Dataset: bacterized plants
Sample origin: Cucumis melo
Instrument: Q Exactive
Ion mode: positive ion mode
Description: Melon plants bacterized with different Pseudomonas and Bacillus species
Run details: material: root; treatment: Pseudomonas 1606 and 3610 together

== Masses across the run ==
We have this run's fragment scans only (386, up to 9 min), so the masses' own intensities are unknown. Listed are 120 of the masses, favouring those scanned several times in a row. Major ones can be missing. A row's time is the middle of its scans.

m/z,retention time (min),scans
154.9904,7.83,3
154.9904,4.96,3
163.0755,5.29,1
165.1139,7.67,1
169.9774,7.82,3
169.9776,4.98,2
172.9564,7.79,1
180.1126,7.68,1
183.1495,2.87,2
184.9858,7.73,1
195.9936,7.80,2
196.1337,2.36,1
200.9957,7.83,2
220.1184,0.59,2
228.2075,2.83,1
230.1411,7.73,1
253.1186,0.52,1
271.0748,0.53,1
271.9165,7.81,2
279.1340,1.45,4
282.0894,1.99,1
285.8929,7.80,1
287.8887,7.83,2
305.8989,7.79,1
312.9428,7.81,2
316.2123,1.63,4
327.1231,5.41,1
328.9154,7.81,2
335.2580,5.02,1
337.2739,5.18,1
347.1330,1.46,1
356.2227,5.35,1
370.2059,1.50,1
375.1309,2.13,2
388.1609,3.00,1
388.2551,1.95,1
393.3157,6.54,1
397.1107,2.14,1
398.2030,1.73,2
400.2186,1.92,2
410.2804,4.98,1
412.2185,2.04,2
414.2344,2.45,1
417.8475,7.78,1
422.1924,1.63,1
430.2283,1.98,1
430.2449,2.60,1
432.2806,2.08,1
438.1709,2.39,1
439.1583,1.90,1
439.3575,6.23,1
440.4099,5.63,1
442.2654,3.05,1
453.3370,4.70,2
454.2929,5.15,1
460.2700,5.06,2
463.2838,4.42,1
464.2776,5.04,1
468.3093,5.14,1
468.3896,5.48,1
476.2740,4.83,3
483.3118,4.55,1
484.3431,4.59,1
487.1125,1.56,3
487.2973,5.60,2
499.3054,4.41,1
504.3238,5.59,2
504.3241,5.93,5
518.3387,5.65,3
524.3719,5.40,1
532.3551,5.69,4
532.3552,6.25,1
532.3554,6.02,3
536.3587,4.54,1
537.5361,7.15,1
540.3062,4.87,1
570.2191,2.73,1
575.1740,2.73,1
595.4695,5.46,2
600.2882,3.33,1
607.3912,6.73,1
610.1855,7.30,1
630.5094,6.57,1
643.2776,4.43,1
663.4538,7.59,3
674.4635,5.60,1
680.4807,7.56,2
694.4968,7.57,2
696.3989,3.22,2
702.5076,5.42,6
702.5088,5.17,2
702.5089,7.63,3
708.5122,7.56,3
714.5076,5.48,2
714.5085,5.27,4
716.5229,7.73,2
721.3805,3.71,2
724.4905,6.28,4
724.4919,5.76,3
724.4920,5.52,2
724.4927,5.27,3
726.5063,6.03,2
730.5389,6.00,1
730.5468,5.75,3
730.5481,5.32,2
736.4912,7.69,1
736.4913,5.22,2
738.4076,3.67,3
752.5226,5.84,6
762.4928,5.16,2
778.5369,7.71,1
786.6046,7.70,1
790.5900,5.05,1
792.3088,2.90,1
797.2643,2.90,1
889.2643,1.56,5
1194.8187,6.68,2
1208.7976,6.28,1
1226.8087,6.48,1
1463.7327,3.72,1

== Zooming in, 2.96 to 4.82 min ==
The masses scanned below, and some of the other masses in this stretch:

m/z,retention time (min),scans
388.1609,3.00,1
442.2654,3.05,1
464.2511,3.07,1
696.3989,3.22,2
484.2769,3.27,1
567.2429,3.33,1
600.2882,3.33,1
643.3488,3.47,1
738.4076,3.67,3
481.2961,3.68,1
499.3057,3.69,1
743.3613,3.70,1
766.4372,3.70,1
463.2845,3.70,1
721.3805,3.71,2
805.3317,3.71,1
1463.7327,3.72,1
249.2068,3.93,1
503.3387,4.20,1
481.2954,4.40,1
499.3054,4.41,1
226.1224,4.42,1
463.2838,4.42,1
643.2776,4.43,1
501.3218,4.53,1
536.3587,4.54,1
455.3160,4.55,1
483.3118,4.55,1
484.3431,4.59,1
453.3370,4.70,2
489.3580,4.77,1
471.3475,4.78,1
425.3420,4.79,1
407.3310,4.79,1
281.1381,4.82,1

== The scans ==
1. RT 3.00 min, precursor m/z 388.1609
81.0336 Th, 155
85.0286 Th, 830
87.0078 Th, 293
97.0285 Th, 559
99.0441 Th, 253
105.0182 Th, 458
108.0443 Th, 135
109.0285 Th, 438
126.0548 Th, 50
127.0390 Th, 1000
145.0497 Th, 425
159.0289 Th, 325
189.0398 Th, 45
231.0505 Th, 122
Likely formula C17H22O9 ([M+NH4]+, ion C17H26NO9+).
Possible structures for C17H22O9 [M+NH4]+ (probability): O=C(O)CC(=O)OCC1OC(OCCc2ccccc2)C(O)C(O)C1O (in silico) 0.15; not listed 0.85
Assigned peaks: 231.0505: C9H11O7+; 189.0398: C7H9O6+; 159.0289: C6H7O5+; 145.0497: C6H9O4+; 127.0390: C6H7O3+; 109.0285: C6H5O2+; 105.0182: C3H5O4+; 99.0441: C5H7O2+; 97.0285: C5H5O2+; 87.0078: C3H3O3+; 85.0286: C4H5O2+; 81.0336: C5H5O+

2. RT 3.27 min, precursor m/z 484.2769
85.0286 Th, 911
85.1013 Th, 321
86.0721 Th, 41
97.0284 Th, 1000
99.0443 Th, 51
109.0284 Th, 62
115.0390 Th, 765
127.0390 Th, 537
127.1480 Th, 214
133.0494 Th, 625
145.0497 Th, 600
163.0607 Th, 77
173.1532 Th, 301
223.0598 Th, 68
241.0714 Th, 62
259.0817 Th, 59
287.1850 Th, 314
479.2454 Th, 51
Likely formula C21H38O11 ([M+NH4]+, ion C21H42NO11+).
Assigned peaks: 287.1850: C15H27O5+; 259.0817: C11H15O7+; 241.0714: C11H13O6+; 223.0598: C11H11O5+; 173.1532: C10H21O2+; 163.0607: C6H11O5+; 145.0497: C6H9O4+; 133.0494: C5H9O4+; 127.1480: C9H19+; 127.0390: C6H7O3+; 115.0390: C5H7O3+; 109.0284: C6H5O2+; 99.0443: C5H7O2+; 97.0284: C5H5O2+; 85.1013: C6H13+; 85.0286: C4H5O2+

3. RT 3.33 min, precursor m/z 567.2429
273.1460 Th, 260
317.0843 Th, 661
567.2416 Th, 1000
The ion is C26H40NaO12+.
Assigned peaks: 567.2416: C26H40NaO12+ precursor; 317.0843: C11H18NaO9+; 273.1460: C15H22NaO3+

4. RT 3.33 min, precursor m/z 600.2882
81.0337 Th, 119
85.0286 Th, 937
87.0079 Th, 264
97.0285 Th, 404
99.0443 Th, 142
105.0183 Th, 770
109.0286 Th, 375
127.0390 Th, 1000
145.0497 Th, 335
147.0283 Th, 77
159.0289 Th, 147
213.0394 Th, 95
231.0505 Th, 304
Likely formula C25H42O15 ([M+NH4]+, ion C25H46NO15+).
Assigned peaks: 231.0505: C9H11O7+; 213.0394: C9H9O6+; 159.0289: C6H7O5+; 147.0283: C5H7O5+; 145.0497: C6H9O4+; 127.0390: C6H7O3+; 109.0286: C6H5O2+; 105.0183: C3H5O4+; 99.0443: C5H7O2+; 97.0285: C5H5O2+; 87.0079: C3H3O3+; 85.0286: C4H5O2+; 81.0337: C5H5O+

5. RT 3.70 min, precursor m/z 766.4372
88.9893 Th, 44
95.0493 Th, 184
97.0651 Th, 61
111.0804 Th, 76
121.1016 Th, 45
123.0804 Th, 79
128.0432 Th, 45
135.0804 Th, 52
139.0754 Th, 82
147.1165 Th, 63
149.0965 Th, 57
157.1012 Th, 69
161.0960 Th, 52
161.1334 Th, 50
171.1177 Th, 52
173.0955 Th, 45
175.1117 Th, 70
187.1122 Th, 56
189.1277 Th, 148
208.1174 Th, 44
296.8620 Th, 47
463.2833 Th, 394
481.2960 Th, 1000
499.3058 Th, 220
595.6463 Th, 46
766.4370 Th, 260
Likely formula C40H60O13 ([M+NH4]+, ion C40H64NO13+).
Assigned peaks: 766.4370: C40H64NO13+ precursor; 499.3058: C30H43O6+; 481.2960: C30H41O5+; 208.1174: C8H18NO5+; 189.1277: C13H17O+; 187.1122: C13H15O+; 175.1117: C12H15O+; 173.0955: C12H13O+; 171.1177: C13H15+; 161.1334: C12H17+; 161.0960: C11H13O+; 157.1012: C12H13+; 149.0965: C10H13O+; 147.1165: C11H15+; 139.0754: C8H11O2+; 135.0804: C9H11O+; 123.0804: C8H11O+; 121.1016: C9H13+; 111.0804: C7H11O+; 97.0651: C6H9O+; 95.0493: C6H7O+

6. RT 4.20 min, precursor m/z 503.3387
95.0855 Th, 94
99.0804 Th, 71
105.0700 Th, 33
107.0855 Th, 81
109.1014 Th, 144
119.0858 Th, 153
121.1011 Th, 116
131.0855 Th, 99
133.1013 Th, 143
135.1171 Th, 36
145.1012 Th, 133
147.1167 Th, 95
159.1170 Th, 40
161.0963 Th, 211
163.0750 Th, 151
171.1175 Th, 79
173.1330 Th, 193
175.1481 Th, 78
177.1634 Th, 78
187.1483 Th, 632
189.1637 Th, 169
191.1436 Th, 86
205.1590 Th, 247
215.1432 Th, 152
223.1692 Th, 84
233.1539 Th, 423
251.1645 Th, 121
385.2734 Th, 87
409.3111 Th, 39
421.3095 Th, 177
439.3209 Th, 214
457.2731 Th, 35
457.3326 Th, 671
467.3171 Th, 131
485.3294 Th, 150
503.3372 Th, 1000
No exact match. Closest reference: Arjungenin, CC1(C)CCC2(C(=O)O)CCC3(C)C(=CCC4C5(C)CC(O)C(O)C(C)(CO)C5CCC43C)C2C1O ([M+H-H2O]+ 487.3418), shifted by +15.9949 (+O). That gives C30H47O6+. The formula is firmer than the structure.
Assigned peaks: 503.3372: C30H47O6+ precursor; 467.3171: C30H43O4+ (2 H2O lost); 457.3326: C29H45O4+ (CH2O2 lost); 439.3209: C29H43O3+ (CH2O2 + H2O lost); 421.3095: C29H41O2+; 251.1645: C15H23O3+; 233.1539: C15H21O2+; 215.1432: C15H19O+; 205.1590: C14H21O+; 191.1436: C13H19O+; 189.1637: C14H21+; 187.1483: C14H19+; 175.1481: C13H19+; 173.1330: C13H17+; 171.1175: C13H15+; 161.0963: C11H13O+; 159.1170: C12H15+; 147.1167: C11H15+; 145.1012: C11H13+; 135.1171: C10H15+; 133.1013: C10H13+; 131.0855: C10H11+; 121.1011: C9H13+; 119.0858: C9H11+; 109.1014: C8H13+; 105.0700: C8H9+; 95.0855: C7H11+

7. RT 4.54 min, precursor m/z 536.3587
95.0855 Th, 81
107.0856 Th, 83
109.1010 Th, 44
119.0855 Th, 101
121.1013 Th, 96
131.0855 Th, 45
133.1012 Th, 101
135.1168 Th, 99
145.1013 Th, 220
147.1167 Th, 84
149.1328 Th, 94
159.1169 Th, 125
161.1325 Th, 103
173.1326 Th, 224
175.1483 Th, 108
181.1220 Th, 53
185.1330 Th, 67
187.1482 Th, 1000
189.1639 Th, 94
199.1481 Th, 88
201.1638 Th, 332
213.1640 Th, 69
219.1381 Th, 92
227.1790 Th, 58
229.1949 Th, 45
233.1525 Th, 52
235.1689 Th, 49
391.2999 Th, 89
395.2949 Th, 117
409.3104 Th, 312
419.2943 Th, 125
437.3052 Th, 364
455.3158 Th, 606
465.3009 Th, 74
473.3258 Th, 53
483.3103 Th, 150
Likely formula C30H46O7 ([M+NH4]+, ion C30H50NO7+).
Possible structures for C30H46O7 [M+NH4]+ (probability): CC1(C)CCC2(C(=O)O)CCC3(C)C(=CCC4C5(C)CC(O)C(O)C(C)(C(=O)O)C5CCC43C)C2C1O 0.06; Presenegenin, CC1(C)CCC2(C(=O)O)CCC3(CO)C(=CCC4C5(C)CC(O)C(O)C(C)(C(=O)O)C5CCC43C)C2C1 0.04; Corosin, CC1CCC2(C(=O)O)CCC3(C)C(=CCC4C5(C)CC(O)C(O)C(C)(C(=O)O)C5CCC43C)C2C1(C)O 0.03; not listed 0.87
Assigned peaks: 483.3103: C30H43O5+ (2 H2O + NH3 lost); 473.3258: C29H45O5+ (CH5NO2 lost); 465.3009: C30H41O4+; 455.3158: C29H43O4+; 437.3052: C29H41O3+; 419.2943: C29H39O2+; 409.3104: C28H41O2+; 395.2949: C27H39O2+; 391.2999: C28H39O+; 235.1689: C15H23O2+; 229.1949: C17H25+; 227.1790: C17H23+; 219.1381: C14H19O2+; 213.1640: C16H21+; 201.1638: C15H21+; 199.1481: C15H19+; 189.1639: C14H21+; 187.1482: C14H19+; 185.1330: C14H17+; 181.1220: C11H17O2+; 175.1483: C13H19+; 173.1326: C13H17+; 161.1325: C12H17+; 159.1169: C12H15+; 149.1328: C11H17+; 147.1167: C11H15+; 145.1013: C11H13+; 135.1168: C10H15+; 133.1012: C10H13+; 131.0855: C10H11+; 121.1013: C9H13+; 119.0855: C9H11+; 109.1010: C8H13+; 107.0856: C8H11+; 95.0855: C7H11+

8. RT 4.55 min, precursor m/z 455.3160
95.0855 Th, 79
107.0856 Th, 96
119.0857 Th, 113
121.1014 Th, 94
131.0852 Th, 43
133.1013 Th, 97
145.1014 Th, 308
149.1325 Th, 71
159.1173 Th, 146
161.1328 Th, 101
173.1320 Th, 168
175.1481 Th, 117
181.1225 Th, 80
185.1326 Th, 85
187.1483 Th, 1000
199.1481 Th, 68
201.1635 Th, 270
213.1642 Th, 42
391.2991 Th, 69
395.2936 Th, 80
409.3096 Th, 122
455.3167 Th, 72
The ion is C29H43O4+.
Assigned peaks: 455.3167: C29H43O4+ precursor; 409.3096: C28H41O2+ (CH2O2 lost); 395.2936: C27H39O2+ (C2H4O2 lost); 391.2991: C28H39O+ (CH2O2 + H2O lost); 213.1642: C16H21+; 201.1635: C15H21+; 199.1481: C15H19+; 187.1483: C14H19+; 185.1326: C14H17+; 181.1225: C11H17O2+; 175.1481: C13H19+; 173.1320: C13H17+; 161.1328: C12H17+; 159.1173: C12H15+; 149.1325: C11H17+; 145.1014: C11H13+; 133.1013: C10H13+; 131.0852: C10H11+; 121.1014: C9H13+; 119.0857: C9H11+; 107.0856: C8H11+; 95.0855: C7H11+

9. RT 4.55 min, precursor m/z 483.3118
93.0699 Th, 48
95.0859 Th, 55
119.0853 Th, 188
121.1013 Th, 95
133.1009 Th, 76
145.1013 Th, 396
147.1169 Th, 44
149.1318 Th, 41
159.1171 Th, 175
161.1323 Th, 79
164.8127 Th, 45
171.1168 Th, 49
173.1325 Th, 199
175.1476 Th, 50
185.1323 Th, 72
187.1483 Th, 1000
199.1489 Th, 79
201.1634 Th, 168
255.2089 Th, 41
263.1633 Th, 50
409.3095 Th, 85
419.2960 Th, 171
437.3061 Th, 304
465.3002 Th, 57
Appears at about the same time as scan 7, and the two masses fit one molecule, C30H46O7, as [M+NH4]+ there and [M+H-2H2O]+ here. That would make the ion C30H43O5+.
Assigned peaks: 465.3002: C30H41O4+ (H2O lost); 437.3061: C29H41O3+ (CH2O2 lost); 419.2960: C29H39O2+ (CH2O2 + H2O lost); 409.3095: C28H41O2+ (C2H2O3 lost); 263.1633: C16H23O3+; 201.1634: C15H21+; 199.1489: C15H19+; 187.1483: C14H19+; 185.1323: C14H17+; 175.1476: C13H19+; 173.1325: C13H17+; 171.1168: C13H15+; 161.1323: C12H17+; 159.1171: C12H15+; 149.1318: C11H17+; 147.1169: C11H15+; 145.1013: C11H13+; 133.1009: C10H13+; 121.1013: C9H13+; 119.0853: C9H11+; 95.0859: C7H11+; 93.0699: C7H9+

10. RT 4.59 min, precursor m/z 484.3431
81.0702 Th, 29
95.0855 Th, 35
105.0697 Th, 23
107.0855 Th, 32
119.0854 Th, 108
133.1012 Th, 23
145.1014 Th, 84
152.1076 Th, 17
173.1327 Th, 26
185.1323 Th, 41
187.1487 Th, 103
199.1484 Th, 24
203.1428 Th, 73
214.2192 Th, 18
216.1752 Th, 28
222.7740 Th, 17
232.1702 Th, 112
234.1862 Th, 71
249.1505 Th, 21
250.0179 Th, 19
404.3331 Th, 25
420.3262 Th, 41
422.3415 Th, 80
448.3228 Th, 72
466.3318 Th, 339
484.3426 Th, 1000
The ion is C30H46NO4+.
Assigned peaks: 484.3426: C30H46NO4+ precursor; 466.3318: C30H44NO3+ (H2O lost); 448.3228: C30H42NO2+ (2 H2O lost); 422.3415: C29H44NO+ (CH2O3 lost); 420.3262: C29H42NO+ (CH2O2 + H2O lost); 404.3331: C29H42N+ (CH4O4 lost); 234.1862: C15H24NO+; 232.1702: C15H22NO+; 216.1752: C15H22N+; 203.1428: C14H19O+; 199.1484: C15H19+; 187.1487: C14H19+; 185.1323: C14H17+; 173.1327: C13H17+; 152.1076: C9H14NO+; 145.1014: C11H13+; 133.1012: C10H13+; 119.0854: C9H11+; 107.0855: C8H11+; 105.0697: C8H9+; 95.0855: C7H11+; 81.0702: C6H9+

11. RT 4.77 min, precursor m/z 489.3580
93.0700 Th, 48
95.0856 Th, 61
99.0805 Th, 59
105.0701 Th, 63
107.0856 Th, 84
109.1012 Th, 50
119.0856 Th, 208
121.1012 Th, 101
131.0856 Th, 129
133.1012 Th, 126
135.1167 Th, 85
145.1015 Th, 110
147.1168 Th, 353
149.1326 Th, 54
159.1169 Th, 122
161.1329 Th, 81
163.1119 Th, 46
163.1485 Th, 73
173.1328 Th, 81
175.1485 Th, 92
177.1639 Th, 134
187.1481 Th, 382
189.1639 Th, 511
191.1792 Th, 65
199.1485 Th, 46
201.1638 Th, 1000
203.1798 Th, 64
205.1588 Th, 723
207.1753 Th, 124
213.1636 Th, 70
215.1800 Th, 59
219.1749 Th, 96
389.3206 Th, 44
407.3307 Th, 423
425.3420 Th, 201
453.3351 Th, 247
Tentative: euscaphic acid (C30H48O5, [M+H]+), CC1CCC2(C(=O)O)CCC3(C)C(=CCC4C5(C)CC(O)C(O)C(C)(C)C5CCC43C)C2C1(C)O, or a close isomer. The isomer arjunic acid (CC1(C)CCC2(C(=O)O)CCC3(C)C(=CCC4C5(C)CC(O)C(O)C(C)(C)C5CCC43C)C2C1O) fits about as well.
Assigned peaks: 425.3420: C29H45O2+ (CH2O2 + H2O lost); 407.3307: C29H43O+; 219.1749: C15H23O+; 213.1636: C16H21+; 207.1753: C14H23O+; 205.1588: C14H21O+; 201.1638: C15H21+; 199.1485: C15H19+; 191.1792: C14H23+; 189.1639: C14H21+; 187.1481: C14H19+; 177.1639: C13H21+; 175.1485: C13H19+; 173.1328: C13H17+; 163.1119: C11H15O+; 161.1329: C12H17+; 159.1169: C12H15+; 149.1326: C11H17+; 147.1168: C11H15+; 145.1015: C11H13+; 135.1167: C10H15+; 133.1012: C10H13+; 131.0856: C10H11+; 121.1012: C9H13+; 119.0856: C9H11+; 109.1012: C8H13+; 107.0856: C8H11+; 105.0701: C8H9+

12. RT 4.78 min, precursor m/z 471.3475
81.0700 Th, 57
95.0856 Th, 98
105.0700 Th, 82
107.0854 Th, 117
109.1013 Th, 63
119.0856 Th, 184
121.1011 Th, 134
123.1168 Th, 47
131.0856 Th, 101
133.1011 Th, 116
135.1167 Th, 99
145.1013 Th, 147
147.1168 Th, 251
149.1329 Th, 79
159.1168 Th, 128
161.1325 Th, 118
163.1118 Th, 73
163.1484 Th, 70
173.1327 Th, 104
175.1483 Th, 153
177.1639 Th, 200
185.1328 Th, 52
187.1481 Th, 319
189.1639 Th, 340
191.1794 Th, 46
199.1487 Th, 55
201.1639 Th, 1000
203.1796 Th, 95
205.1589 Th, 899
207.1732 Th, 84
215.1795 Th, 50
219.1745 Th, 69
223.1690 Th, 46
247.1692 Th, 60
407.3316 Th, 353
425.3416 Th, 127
Elutes with scan 11, and together they fit one molecule, C30H48O5, as [M+H]+ there and [M+H-H2O]+ here. The ion is then C30H47O4+.
Assigned peaks: 425.3416: C29H45O2+ (CH2O2 lost); 407.3316: C29H43O+ (CH2O2 + H2O lost); 247.1692: C16H23O2+; 223.1690: C14H23O2+; 219.1745: C15H23O+; 215.1795: C16H23+; 205.1589: C14H21O+; 203.1796: C15H23+; 201.1639: C15H21+; 199.1487: C15H19+; 191.1794: C14H23+; 189.1639: C14H21+; 187.1481: C14H19+; 185.1328: C14H17+; 177.1639: C13H21+; 175.1483: C13H19+; 173.1327: C13H17+; 163.1484: C12H19+; 163.1118: C11H15O+; 161.1325: C12H17+; 159.1168: C12H15+; 149.1329: C11H17+; 147.1168: C11H15+; 145.1013: C11H13+; 135.1167: C10H15+; 133.1011: C10H13+; 131.0856: C10H11+; 123.1168: C9H15+; 121.1011: C9H13+; 119.0856: C9H11+; 109.1013: C8H13+; 107.0854: C8H11+; 105.0700: C8H9+; 95.0856: C7H11+; 81.0700: C6H9+

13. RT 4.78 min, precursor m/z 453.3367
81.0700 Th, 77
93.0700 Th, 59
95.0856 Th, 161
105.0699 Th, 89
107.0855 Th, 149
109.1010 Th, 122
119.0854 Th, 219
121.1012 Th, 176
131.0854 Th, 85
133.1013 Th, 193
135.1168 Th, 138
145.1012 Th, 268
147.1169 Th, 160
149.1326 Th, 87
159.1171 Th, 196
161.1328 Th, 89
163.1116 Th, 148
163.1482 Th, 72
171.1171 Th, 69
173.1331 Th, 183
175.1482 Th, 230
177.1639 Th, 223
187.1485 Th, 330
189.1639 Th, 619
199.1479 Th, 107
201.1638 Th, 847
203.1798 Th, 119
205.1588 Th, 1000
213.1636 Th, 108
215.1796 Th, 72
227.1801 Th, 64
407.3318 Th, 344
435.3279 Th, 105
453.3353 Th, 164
Appears at about the same time as scan 11, and the two masses fit one molecule, C30H48O5, as [M+H]+ there and [M+H-2H2O]+ here. The ion is then C30H45O3+.
Assigned peaks: 453.3353: C30H45O3+ precursor; 435.3279: C30H43O2+ (H2O lost); 407.3318: C29H43O+ (CH2O2 lost); 227.1801: C17H23+; 215.1796: C16H23+; 213.1636: C16H21+; 205.1588: C14H21O+; 203.1798: C15H23+; 201.1638: C15H21+; 199.1479: C15H19+; 189.1639: C14H21+; 187.1485: C14H19+; 177.1639: C13H21+; 175.1482: C13H19+; 173.1331: C13H17+; 171.1171: C13H15+; 163.1482: C12H19+; 163.1116: C11H15O+; 161.1328: C12H17+; 159.1171: C12H15+; 149.1326: C11H17+; 147.1169: C11H15+; 145.1012: C11H13+; 135.1168: C10H15+; 133.1013: C10H13+; 131.0854: C10H11+; 121.1012: C9H13+; 119.0854: C9H11+; 109.1010: C8H13+; 107.0855: C8H11+; 105.0699: C8H9+; 95.0856: C7H11+; 93.0700: C7H9+; 81.0700: C6H9+

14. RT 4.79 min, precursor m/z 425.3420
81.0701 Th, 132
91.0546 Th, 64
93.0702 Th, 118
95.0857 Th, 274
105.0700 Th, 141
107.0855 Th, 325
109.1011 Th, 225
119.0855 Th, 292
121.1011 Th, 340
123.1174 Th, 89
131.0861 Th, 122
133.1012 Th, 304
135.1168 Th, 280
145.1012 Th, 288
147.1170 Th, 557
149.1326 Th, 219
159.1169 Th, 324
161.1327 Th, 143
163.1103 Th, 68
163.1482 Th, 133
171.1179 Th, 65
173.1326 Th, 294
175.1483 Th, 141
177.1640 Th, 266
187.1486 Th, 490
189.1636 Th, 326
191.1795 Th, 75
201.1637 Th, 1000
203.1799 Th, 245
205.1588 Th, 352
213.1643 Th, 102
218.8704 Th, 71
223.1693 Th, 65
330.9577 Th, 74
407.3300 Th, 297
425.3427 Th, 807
The ion is C29H45O2+. Likely class: Prenol lipids.
Assigned peaks: 425.3427: C29H45O2+ precursor; 407.3300: C29H43O+ (H2O lost); 223.1693: C14H23O2+; 213.1643: C16H21+; 205.1588: C14H21O+; 203.1799: C15H23+; 201.1637: C15H21+; 191.1795: C14H23+; 189.1636: C14H21+; 187.1486: C14H19+; 177.1640: C13H21+; 175.1483: C13H19+; 173.1326: C13H17+; 171.1179: C13H15+; 163.1482: C12H19+; 161.1327: C12H17+; 159.1169: C12H15+; 149.1326: C11H17+; 147.1170: C11H15+; 145.1012: C11H13+; 135.1168: C10H15+; 133.1012: C10H13+; 131.0861: C10H11+; 123.1174: C9H15+; 121.1011: C9H13+; 119.0855: C9H11+; 109.1011: C8H13+; 107.0855: C8H11+; 105.0700: C8H9+; 95.0857: C7H11+; 93.0702: C7H9+; 91.0546: C7H7+; 81.0701: C6H9+

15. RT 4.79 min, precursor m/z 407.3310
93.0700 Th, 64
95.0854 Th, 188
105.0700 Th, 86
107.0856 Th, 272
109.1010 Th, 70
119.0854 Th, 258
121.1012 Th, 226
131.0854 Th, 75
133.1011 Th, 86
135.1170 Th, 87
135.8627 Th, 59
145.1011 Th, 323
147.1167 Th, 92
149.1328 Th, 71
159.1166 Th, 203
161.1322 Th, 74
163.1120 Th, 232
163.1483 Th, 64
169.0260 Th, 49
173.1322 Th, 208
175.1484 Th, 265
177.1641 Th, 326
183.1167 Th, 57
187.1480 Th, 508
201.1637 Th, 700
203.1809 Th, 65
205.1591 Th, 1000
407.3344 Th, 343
The ion is C29H43O+.
Assigned peaks: 407.3344: C29H43O+ precursor; 205.1591: C14H21O+; 201.1637: C15H21+; 187.1480: C14H19+; 183.1167: C14H15+; 177.1641: C13H21+; 175.1484: C13H19+; 173.1322: C13H17+; 163.1483: C12H19+; 163.1120: C11H15O+; 161.1322: C12H17+; 159.1166: C12H15+; 149.1328: C11H17+; 147.1167: C11H15+; 145.1011: C11H13+; 135.1170: C10H15+; 133.1011: C10H13+; 131.0854: C10H11+; 121.1012: C9H13+; 119.0854: C9H11+; 109.1010: C8H13+; 107.0856: C8H11+; 105.0700: C8H9+; 95.0854: C7H11+; 93.0700: C7H9+

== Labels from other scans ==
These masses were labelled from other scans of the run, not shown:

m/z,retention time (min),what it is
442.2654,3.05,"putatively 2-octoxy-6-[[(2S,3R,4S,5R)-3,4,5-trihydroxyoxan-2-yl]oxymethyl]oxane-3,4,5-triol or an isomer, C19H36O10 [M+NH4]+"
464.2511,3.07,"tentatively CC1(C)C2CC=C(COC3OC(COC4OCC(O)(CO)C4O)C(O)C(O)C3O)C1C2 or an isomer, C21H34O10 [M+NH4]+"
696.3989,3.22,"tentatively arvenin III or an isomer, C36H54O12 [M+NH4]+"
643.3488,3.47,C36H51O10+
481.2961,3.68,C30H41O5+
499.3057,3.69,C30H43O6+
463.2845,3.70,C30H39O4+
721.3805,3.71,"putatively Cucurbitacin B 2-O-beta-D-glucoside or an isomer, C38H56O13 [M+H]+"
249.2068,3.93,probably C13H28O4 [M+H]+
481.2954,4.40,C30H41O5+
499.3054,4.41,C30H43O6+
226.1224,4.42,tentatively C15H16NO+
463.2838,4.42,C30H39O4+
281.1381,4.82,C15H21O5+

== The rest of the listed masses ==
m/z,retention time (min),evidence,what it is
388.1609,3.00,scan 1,probably C17H22O9 [M+NH4]+
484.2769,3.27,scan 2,probably C21H38O11 [M+NH4]+
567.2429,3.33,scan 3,C26H40NaO12+
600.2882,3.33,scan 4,probably C25H42O15 [M+NH4]+
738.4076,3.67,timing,probably [M+NH4]+ of the molecule that gives 721.3805 (putatively Cucurbitacin B 2-O-beta-D-glucoside or an isomer)
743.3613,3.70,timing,probably [M+Na]+ of the molecule that gives 721.3805 (putatively Cucurbitacin B 2-O-beta-D-glucoside or an isomer)
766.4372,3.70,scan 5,probably C40H60O13 [M+NH4]+
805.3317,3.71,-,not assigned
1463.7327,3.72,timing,probably [2M+Na]+ of the molecule that gives 721.3805 (putatively Cucurbitacin B 2-O-beta-D-glucoside or an isomer)
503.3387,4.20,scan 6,C30H47O6+
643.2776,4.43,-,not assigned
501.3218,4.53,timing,probably [M+H-H2O]+ of the molecule that gives 536.3587 (C30H46O7)
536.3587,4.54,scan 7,probably C30H46O7 [M+NH4]+
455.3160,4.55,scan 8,C29H43O4+
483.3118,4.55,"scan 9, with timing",probably [M+H-2H2O]+ of the molecule that gives 536.3587 (C30H46O7)
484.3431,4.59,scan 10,C30H46NO4+
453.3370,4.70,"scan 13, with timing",probably [M+H-2H2O]+ of the molecule that gives 489.3580 (tentatively euscaphic acid or an isomer)
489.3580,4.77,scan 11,"tentatively euscaphic acid or an isomer, C30H48O5 [M+H]+"
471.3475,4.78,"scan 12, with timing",probably [M+H-H2O]+ of the molecule that gives 489.3580 (tentatively euscaphic acid or an isomer)
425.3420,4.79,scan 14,C29H45O2+
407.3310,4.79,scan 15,C29H43O+

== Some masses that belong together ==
- At 3.71 min, 4 masses probably come from one molecule, putatively Cucurbitacin B 2-O-beta-D-glucoside or an isomer (C38H56O13): 721.3805 [M+H]+, 743.3613 [M+Na]+, 738.4076 [M+NH4]+ and 1463.7327 [2M+Na]+.
- At 4.54 min, 3 masses probably come from one molecule, C30H46O7: 536.3587 [M+NH4]+, 501.3218 [M+H-H2O]+ and 483.3118 [M+H-2H2O]+.
- At 4.77 min, 3 masses probably come from one molecule, tentatively euscaphic acid or an isomer (C30H48O5): 489.3580 [M+H]+, 471.3475 [M+H-H2O]+ and 453.3370 [M+H-2H2O]+.